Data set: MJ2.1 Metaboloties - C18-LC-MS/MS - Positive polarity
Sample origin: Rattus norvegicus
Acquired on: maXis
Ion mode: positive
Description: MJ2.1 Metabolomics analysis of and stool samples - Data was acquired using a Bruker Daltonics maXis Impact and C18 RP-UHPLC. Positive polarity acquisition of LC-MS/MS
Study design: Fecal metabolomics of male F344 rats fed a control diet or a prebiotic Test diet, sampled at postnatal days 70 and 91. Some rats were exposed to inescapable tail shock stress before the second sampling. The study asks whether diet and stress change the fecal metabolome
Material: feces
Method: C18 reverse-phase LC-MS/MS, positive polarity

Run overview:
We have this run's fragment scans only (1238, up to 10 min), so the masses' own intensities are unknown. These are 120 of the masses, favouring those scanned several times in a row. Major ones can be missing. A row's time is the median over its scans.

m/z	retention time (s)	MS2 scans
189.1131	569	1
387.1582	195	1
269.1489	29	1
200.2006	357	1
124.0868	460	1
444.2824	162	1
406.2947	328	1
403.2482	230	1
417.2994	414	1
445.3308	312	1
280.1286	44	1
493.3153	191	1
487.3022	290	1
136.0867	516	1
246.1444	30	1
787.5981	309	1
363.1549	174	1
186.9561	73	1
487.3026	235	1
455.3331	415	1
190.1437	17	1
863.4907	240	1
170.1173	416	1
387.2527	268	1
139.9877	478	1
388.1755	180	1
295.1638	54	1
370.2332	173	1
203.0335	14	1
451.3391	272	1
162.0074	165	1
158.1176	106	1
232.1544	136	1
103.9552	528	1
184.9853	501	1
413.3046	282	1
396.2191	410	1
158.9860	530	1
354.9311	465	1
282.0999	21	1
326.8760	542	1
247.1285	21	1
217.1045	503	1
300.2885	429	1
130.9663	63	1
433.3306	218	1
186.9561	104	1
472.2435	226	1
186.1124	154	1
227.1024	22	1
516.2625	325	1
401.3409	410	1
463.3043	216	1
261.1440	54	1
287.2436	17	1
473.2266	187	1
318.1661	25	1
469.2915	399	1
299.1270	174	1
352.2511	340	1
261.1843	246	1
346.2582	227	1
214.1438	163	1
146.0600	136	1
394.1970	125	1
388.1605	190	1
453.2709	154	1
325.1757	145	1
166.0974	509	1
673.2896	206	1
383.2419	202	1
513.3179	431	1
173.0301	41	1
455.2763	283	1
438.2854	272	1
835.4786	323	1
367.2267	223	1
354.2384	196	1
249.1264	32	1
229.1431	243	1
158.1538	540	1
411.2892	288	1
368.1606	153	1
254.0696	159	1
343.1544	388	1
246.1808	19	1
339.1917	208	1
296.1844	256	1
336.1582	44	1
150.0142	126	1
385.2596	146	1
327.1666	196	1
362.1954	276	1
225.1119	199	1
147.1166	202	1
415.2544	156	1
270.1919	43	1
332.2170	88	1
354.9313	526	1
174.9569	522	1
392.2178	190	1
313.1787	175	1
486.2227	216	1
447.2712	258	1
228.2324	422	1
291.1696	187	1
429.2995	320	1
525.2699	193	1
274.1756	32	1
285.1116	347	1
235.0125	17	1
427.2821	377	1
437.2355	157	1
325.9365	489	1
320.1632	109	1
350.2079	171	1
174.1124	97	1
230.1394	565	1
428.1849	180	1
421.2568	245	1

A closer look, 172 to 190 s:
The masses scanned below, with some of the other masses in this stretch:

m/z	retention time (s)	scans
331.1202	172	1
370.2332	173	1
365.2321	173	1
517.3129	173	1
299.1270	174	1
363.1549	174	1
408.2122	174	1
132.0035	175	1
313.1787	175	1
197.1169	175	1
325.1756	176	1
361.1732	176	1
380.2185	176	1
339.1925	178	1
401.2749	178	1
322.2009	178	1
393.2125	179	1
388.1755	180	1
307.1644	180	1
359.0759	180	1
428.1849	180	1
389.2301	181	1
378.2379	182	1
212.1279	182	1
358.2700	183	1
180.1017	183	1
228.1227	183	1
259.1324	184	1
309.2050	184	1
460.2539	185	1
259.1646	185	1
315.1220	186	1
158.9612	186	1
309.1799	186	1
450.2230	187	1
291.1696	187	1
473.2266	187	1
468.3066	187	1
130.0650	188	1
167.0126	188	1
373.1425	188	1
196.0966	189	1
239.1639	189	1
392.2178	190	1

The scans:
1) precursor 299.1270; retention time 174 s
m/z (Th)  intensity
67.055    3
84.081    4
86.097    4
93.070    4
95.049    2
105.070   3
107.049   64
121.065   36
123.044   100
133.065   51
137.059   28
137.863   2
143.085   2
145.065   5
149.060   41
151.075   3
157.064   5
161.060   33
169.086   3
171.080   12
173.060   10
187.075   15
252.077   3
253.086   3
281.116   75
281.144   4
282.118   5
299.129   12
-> Likely formula C18H18O4 ([M+H]+, ion C18H19O4+).
Peak formulas, by exact mass: 107.049: C7H7O+ (C11H12O3 lost) | 121.065: C8H9O+ (C10H10O3 lost) | 123.044: C7H7O2+ (C11H12O2 lost) | 133.065: C9H9O+ (C9H10O3 lost) | 137.059: C8H9O2+ (C10H10O2 lost) | 145.065: C10H9O+ (C8H10O3 lost) | 149.060: C9H9O2+ (C9H10O2 lost) | 157.064: C11H9O+ (C7H10O3 lost) | 161.060: C10H9O2+ (C8H10O2 lost) | 171.080: C12H11O+ (C6H8O3 lost) | 173.060: C11H9O2+ (C7H10O2 lost) | 187.075: C12H11O2+ (C6H8O2 lost) | 281.116: C18H17O3+ (H2O lost) | 299.129: C18H19O4+ precursor
Possible structures for C18H18O4 [M+H]+ (probability): Enterolactone, O=C1OCC(Cc2cccc(O)c2)C1Cc1cccc(O)c1, p=0.41 | not listed, p=0.59

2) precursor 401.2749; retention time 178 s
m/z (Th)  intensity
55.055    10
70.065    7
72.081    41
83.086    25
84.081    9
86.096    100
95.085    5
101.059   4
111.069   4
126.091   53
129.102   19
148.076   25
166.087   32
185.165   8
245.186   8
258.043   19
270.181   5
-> Likely formula C19H36N4O5 ([M+H]+, ion C19H37N4O5+). Likely class: Polypeptides.
Peak formulas, by exact mass: 55.055: C4H7+ | 70.065: C4H8N+ | 72.081: C4H10N+ | 83.086: C6H11+ | 84.081: C5H10N+ | 86.096: C5H12N+ | 95.085: C7H11+ | 101.059: C5H9O2+ | 126.091: C7H12NO+ | 129.102: C6H13N2O+ | 148.076: C9H10NO+ | 166.087: C9H12NO2+ | 185.165: C10H21N2O+ | 245.186: C12H25N2O3+ (C7H12N2O2 lost) | 270.181: C13H24N3O3+ (C6H13NO2 lost)
Possible structures for C19H36N4O5 [M+H]+ (probability): CC(C)CC(NC(=O)C(CC(C)C)NC(=O)C(NC(=O)CN)C(C)C)C(=O)O (in silico), p=0.09 | CCC(C)C(NC(=O)C(NC(=O)CN)C(C)C)C(=O)NC(CC(C)C)C(=O)O (in silico), p=0.03 | not listed, p=0.88

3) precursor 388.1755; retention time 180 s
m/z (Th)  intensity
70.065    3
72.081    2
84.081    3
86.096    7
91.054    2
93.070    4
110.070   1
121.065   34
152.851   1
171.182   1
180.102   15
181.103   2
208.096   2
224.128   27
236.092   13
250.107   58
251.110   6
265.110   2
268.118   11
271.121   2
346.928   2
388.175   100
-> Ion formula C21H26NO6+; adduct and structure open.
Peak formulas, by exact mass: 70.065: C4H8N+ | 84.081: C5H10N+ | 86.096: C5H12N+ | 93.070: C7H9+ | 121.065: C8H9O+ | 180.102: C10H14NO2+ | 224.128: C12H18NO3+ (C9H8O3 lost) | 236.092: C12H14NO4+ (C9H12O2 lost) | 250.107: C13H16NO4+ (C8H10O2 lost) | 268.118: C13H18NO5+ (C8H8O lost) | 388.175: C21H26NO6+ precursor

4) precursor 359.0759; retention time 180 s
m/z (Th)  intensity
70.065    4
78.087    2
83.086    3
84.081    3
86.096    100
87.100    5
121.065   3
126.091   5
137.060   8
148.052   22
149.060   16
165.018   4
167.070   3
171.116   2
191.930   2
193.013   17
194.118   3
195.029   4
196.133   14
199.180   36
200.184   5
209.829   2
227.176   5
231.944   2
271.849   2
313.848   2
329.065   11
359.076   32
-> Mass differences fit CH2O to 329.065. Small ions: 86.096 C5H12N+. Possible markers: 86.096 (leucine or isoleucine immonium). Formula: undetermined. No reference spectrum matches.

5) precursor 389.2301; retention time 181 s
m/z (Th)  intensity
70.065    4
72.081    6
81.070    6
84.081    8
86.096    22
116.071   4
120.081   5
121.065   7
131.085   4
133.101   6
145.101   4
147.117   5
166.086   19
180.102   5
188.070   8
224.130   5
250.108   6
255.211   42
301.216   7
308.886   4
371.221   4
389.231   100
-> Mass differences fit H2O to 371.221. Small ions: 147.117 C11H15+, 145.101 C11H13+, 133.101 C10H13+, 131.085 C10H11+, 121.065 C8H9O+, 120.081 C8H10N+, 116.071 C5H10NO2+, 86.096 C5H12N+, 84.081 C5H10N+, 81.070 C6H9+, 72.081 C4H10N+, 70.065 C4H8N+. Possible markers: 86.096 (leucine or isoleucine immonium), 84.081 (lysine or pipecolate immonium). Formula: undetermined. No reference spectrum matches.

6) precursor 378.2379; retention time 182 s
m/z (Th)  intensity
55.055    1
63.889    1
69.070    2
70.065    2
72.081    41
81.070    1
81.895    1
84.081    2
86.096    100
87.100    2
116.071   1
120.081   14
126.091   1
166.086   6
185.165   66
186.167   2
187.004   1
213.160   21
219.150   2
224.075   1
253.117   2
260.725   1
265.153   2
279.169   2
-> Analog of Leucylvaline (CC(C)CC(N)C(=O)NC(C(=O)O)C(C)C); mass difference +147.0684, +C9H9NO. That gives C20H31N3O4 ([M+H]+). Treat the relationship as a lead only.
Peak formulas, by exact mass: 55.055: C4H7+ | 69.070: C5H9+ | 70.065: C4H8N+ | 72.081: C4H10N+ | 86.096: C5H12N+ | 116.071: C5H10NO2+ | 185.165: C10H21N2O+ (C10H11NO3 lost) | 279.169: C15H23N2O3+ (C5H9NO lost)

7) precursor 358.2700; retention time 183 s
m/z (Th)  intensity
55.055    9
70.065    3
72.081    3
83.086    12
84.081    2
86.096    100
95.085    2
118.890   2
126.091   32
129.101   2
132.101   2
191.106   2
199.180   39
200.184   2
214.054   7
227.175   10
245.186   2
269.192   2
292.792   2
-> Likely formula C18H35N3O4 ([M+H]+, ion C18H36N3O4+).
Peak formulas, by exact mass: 55.055: C4H7+ | 83.086: C6H11+ | 86.096: C5H12N+ | 126.091: C7H12NO+ | 199.180: C11H23N2O+ (C7H13NO3 lost) | 227.175: C12H23N2O2+ (C6H13NO2 lost)
Possible structures for C18H35N3O4 [M+H]+ (probability): Leu-leu-leu, CC(C)CC(N)C(=O)NC(CC(C)C)C(=O)NC(CC(C)C)C(=O)O, p=0.15 | Ile-Ile-Ile, CCC(C)C(N)C(=O)NC(C(=O)NC(C(=O)O)C(C)CC)C(C)CC, p=0.04 | not listed, p=0.81

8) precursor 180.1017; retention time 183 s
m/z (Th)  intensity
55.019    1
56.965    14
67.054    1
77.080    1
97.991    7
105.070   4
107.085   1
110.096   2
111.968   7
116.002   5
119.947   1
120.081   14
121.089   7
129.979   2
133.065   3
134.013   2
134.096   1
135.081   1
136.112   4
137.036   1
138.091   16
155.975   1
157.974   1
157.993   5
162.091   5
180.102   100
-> Ion formula C10H14NO2+; adduct and structure open. Possibly formed in the source.
Peak formulas, by exact mass: 55.019: C3H3O+ (C7H11NO lost) | 67.054: C5H7+ (C5H7NO2 lost) | 105.070: C8H9+ (C2H5NO2 lost) | 107.085: C8H11+ (C2H3NO2 lost) | 110.096: C7H12N+ (C3H2O2 lost) | 120.081: C8H10N+ (C2H4O2 lost) | 121.089: C8H11N+• | 133.065: C9H9O+ (CH5NO lost) | 134.096: C9H12N+ (CH2O2 lost) | 135.081: C9H11O+ (CH3NO lost) | 136.112: C9H14N+ (CO2 lost) | 138.091: C8H12NO+ (C2H2O lost) | 162.091: C10H12NO+ (H2O lost) | 180.102: C10H14NO2+ precursor

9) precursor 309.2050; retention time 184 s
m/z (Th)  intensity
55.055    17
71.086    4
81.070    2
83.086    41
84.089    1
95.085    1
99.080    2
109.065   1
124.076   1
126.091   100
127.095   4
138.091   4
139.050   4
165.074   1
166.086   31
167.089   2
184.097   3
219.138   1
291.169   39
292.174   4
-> Small ions: 83.086 C6H11+, 55.055 C4H7+. Formula: undetermined. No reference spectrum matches.

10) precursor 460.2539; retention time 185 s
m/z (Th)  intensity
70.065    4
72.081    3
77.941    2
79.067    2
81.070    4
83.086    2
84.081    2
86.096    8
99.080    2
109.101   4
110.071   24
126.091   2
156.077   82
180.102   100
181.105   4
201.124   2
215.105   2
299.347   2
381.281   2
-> Small ions: 156.077 C6H10N3O2+, 110.071 C5H8N3+, 86.096 C5H12N+. Possible markers: 110.071 (histidine immonium). Formula: undetermined. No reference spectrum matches.

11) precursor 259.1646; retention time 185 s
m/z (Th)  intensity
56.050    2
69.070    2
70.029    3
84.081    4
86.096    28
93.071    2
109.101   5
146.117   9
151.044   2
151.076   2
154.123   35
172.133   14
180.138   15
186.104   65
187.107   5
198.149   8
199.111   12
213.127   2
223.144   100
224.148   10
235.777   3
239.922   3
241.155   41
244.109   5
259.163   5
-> Ion formula C12H23N2O4+; adduct and structure open.
Peak formulas, by exact mass: 86.096: C5H12N+ (C7H11NO4 lost) | 109.101: C8H13+ (C4H10N2O4 lost) | 146.117: C7H16NO2+ (C5H7NO2 lost) | 154.123: C9H16NO+ (C3H7NO3 lost) | 172.133: C9H18NO2+ (C3H5NO2 lost) | 180.138: C11H18NO+ (CH5NO3 lost) | 198.149: C11H20NO2+ (CH3NO2 lost) | 223.144: C12H19N2O2+ (2 H2O lost) | 241.155: C12H21N2O3+ (H2O lost) | 259.163: C12H23N2O4+ precursor

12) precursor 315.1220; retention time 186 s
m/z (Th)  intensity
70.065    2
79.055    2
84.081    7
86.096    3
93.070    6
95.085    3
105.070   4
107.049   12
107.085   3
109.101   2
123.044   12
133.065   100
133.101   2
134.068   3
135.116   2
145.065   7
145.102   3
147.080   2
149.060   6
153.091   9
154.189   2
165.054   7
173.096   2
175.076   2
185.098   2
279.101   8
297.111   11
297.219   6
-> Likely formula C18H18O5 ([M+H]+, ion C18H19O5+). Likely class: Furanoid lignans.
Peak formulas, by exact mass: 93.070: C7H9+ | 107.049: C7H7O+ | 123.044: C7H7O2+ (C11H12O3 lost) | 133.065: C9H9O+ (C9H10O4 lost) | 145.065: C10H9O+ (C8H10O4 lost) | 149.060: C9H9O2+ (C9H10O3 lost) | 153.091: C9H13O2+ (C9H6O3 lost) | 165.054: C9H9O3+ (C9H10O2 lost) | 279.101: C18H15O3+ (2 H2O lost) | 297.111: C18H17O4+ (H2O lost)
Possible structures for C18H18O5 [M+H]+ (probability): 5-Hydroxyenterolactone, O=C1OCC(Cc2cccc(O)c2)C1Cc1cc(O)cc(O)c1, p=0.26 | 4'-Hydroxyenterolactone, O=C1OCC(Cc2ccc(O)c(O)c2)C1Cc1cccc(O)c1, p=0.10 | 4-Hydroxyenterolactone, O=C1OCC(Cc2cccc(O)c2)C1Cc1ccc(O)c(O)c1, p=0.08 | 6'-Hydroxyenterolactone, O=C1OCC(Cc2cc(O)ccc2O)C1Cc1cccc(O)c1, p=0.04 | 6-Hydroxyenterolactone, O=C1OCC(Cc2cccc(O)c2)C1Cc1cc(O)ccc1O, p=0.04 | not listed, p=0.48

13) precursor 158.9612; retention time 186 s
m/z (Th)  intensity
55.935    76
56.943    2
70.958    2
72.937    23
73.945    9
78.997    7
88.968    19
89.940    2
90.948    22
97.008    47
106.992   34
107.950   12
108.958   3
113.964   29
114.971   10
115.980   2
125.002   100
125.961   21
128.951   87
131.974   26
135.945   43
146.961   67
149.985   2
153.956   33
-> Reads as inorganic or metal-containing ion.

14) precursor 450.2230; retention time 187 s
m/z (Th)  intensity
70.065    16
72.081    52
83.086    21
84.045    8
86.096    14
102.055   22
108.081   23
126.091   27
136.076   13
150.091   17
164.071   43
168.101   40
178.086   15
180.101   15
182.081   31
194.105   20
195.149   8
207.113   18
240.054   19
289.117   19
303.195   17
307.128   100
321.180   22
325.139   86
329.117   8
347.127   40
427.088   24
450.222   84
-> Mass differences fit C5H7NO3 to 321.180. Formula candidates: C22H32N3O7+ 0.80. If right, neutral C22H31N3O7, [M+H]+. If C22H32N3O7+: fragments: 325.139 C15H21N2O6+, 321.180 C17H25N2O4+, 307.128 C15H19N2O5+, 303.195 C19H27O3+, 289.117 C15H17N2O4+, 207.113 C11H15N2O2+, 195.149 C11H19N2O+, 182.081 C9H12NO3+, 180.101 C10H14NO2+, 178.086 C10H12NO2+, 168.101 C9H14NO2+, 164.071 C9H10NO2+, 150.091 C9H12NO+, 136.076 C8H10NO+, 126.091 C7H12NO+, 108.081 C7H10N+, 102.055 C4H8NO2+, 86.096 C5H12N+, 84.045 C4H6NO+, 83.086 C6H11+, 72.081 C4H10N+, 70.065 C4H8N+. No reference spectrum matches.

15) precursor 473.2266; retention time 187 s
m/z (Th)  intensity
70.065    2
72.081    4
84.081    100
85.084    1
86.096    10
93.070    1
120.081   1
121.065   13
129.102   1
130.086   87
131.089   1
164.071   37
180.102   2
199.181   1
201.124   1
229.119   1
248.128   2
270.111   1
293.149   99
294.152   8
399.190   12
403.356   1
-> Small ions: 130.086 C6H12NO2+, 121.065 C8H9O+, 86.096 C5H12N+, 84.081 C5H10N+. Possible markers: 84.081 (lysine or pipecolate immonium). Formula candidates: C25H33N2O7+ 0.12. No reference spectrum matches.

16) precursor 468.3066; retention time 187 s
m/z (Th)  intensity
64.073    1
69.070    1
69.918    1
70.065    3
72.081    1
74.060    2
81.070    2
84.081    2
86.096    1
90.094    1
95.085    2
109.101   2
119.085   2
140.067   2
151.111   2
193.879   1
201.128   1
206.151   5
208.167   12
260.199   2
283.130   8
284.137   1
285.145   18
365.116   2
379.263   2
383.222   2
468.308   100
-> Best ion formula, uncertain: C27H43NNaO4+. Another ion of the same compound would help confirm this.
Peak formulas, by exact mass: 69.070: C5H9+ | 70.065: C4H8N+ | 72.081: C4H10N+ | 74.060: C3H8NO+ | 81.070: C6H9+ | 84.081: C5H10N+ | 86.096: C5H12N+ | 95.085: C7H11+ | 109.101: C8H13+ | 119.085: C9H11+ | 140.067: C5H11NNaO2+ | 201.128: C14H17O+ | 206.151: C11H21NNaO+ | 208.167: C11H23NNaO+ | 260.199: C15H27NNaO+ | 283.130: C16H20NaO3+ (C11H23NO lost) | 285.145: C16H22NaO3+ (C11H21NO lost) | 379.263: C26H35O2+ | 468.308: C27H43NNaO4+ precursor

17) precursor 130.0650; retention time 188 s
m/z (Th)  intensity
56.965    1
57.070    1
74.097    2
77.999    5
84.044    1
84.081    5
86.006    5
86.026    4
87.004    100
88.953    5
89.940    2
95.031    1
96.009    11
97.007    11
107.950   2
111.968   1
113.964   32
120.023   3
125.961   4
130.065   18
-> Ion formula C9H8N+; adduct and structure open. Possibly formed in the source. Much of the strong signal is not assigned to this ion.

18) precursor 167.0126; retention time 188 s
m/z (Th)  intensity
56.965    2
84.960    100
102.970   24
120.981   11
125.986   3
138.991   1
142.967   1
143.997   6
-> Reads as inorganic or metal-containing ion.

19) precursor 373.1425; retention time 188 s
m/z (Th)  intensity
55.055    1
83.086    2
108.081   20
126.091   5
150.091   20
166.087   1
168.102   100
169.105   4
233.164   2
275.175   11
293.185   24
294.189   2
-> Mass differences fit SO3 to 293.185. Formula candidates: C16H25N2O6S+ 0.65. If right, neutral C16H24N2O6S, [M+H]+. If C16H25N2O6S+: assigned product ions: 293.185 C16H25N2O3+, 275.175 C16H23N2O2+, 168.102 C9H14NO2+, 150.091 C9H12NO+, 126.091 C7H12NO+, 108.081 C7H10N+. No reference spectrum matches.

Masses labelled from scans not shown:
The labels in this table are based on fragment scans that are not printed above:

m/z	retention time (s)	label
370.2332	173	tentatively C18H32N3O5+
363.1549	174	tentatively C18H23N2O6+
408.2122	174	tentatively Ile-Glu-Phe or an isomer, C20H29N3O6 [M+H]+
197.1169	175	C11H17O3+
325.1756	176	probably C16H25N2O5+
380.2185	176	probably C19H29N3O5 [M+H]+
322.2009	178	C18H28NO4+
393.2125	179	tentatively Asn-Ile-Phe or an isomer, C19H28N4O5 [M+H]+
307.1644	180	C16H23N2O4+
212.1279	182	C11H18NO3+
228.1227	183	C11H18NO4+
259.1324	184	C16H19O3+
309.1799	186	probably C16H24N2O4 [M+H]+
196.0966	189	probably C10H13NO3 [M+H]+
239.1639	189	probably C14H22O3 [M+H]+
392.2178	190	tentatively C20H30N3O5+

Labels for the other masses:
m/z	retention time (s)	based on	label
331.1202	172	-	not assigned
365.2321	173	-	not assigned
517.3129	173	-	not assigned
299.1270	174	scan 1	probably C18H18O4 [M+H]+
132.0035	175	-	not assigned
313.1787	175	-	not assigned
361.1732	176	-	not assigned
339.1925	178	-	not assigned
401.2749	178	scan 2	probably C19H36N4O5 [M+H]+
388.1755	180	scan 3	C21H26NO6+
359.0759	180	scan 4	not assigned
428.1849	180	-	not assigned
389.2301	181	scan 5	not assigned
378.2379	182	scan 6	probably C20H31N3O4 [M+H]+
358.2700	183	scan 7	probably C18H35N3O4 [M+H]+
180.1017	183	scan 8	C10H14NO2+
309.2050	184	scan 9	not assigned
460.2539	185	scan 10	not assigned
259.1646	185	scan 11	C12H23N2O4+
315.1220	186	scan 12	probably C18H18O5 [M+H]+
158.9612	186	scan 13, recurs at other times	probably an inorganic or metal-containing ion (perhaps background, or a peak's tail)
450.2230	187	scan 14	not assigned
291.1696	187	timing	probably [M+H-H2O]+ of the molecule that gives 309.1799 (C16H24N2O4)
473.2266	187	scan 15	not assigned
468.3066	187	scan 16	tentatively C27H43NNaO4+
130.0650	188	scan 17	probably C9H8N+ (the spectrum may be mixed)
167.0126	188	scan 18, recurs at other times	probably an inorganic or metal-containing ion (perhaps background, or a peak's tail)
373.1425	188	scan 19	not assigned

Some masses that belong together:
- At 186 s, 2 masses probably come from one molecule, C16H24N2O4: 309.1799 [M+H]+ and 291.1696 [M+H-H2O]+.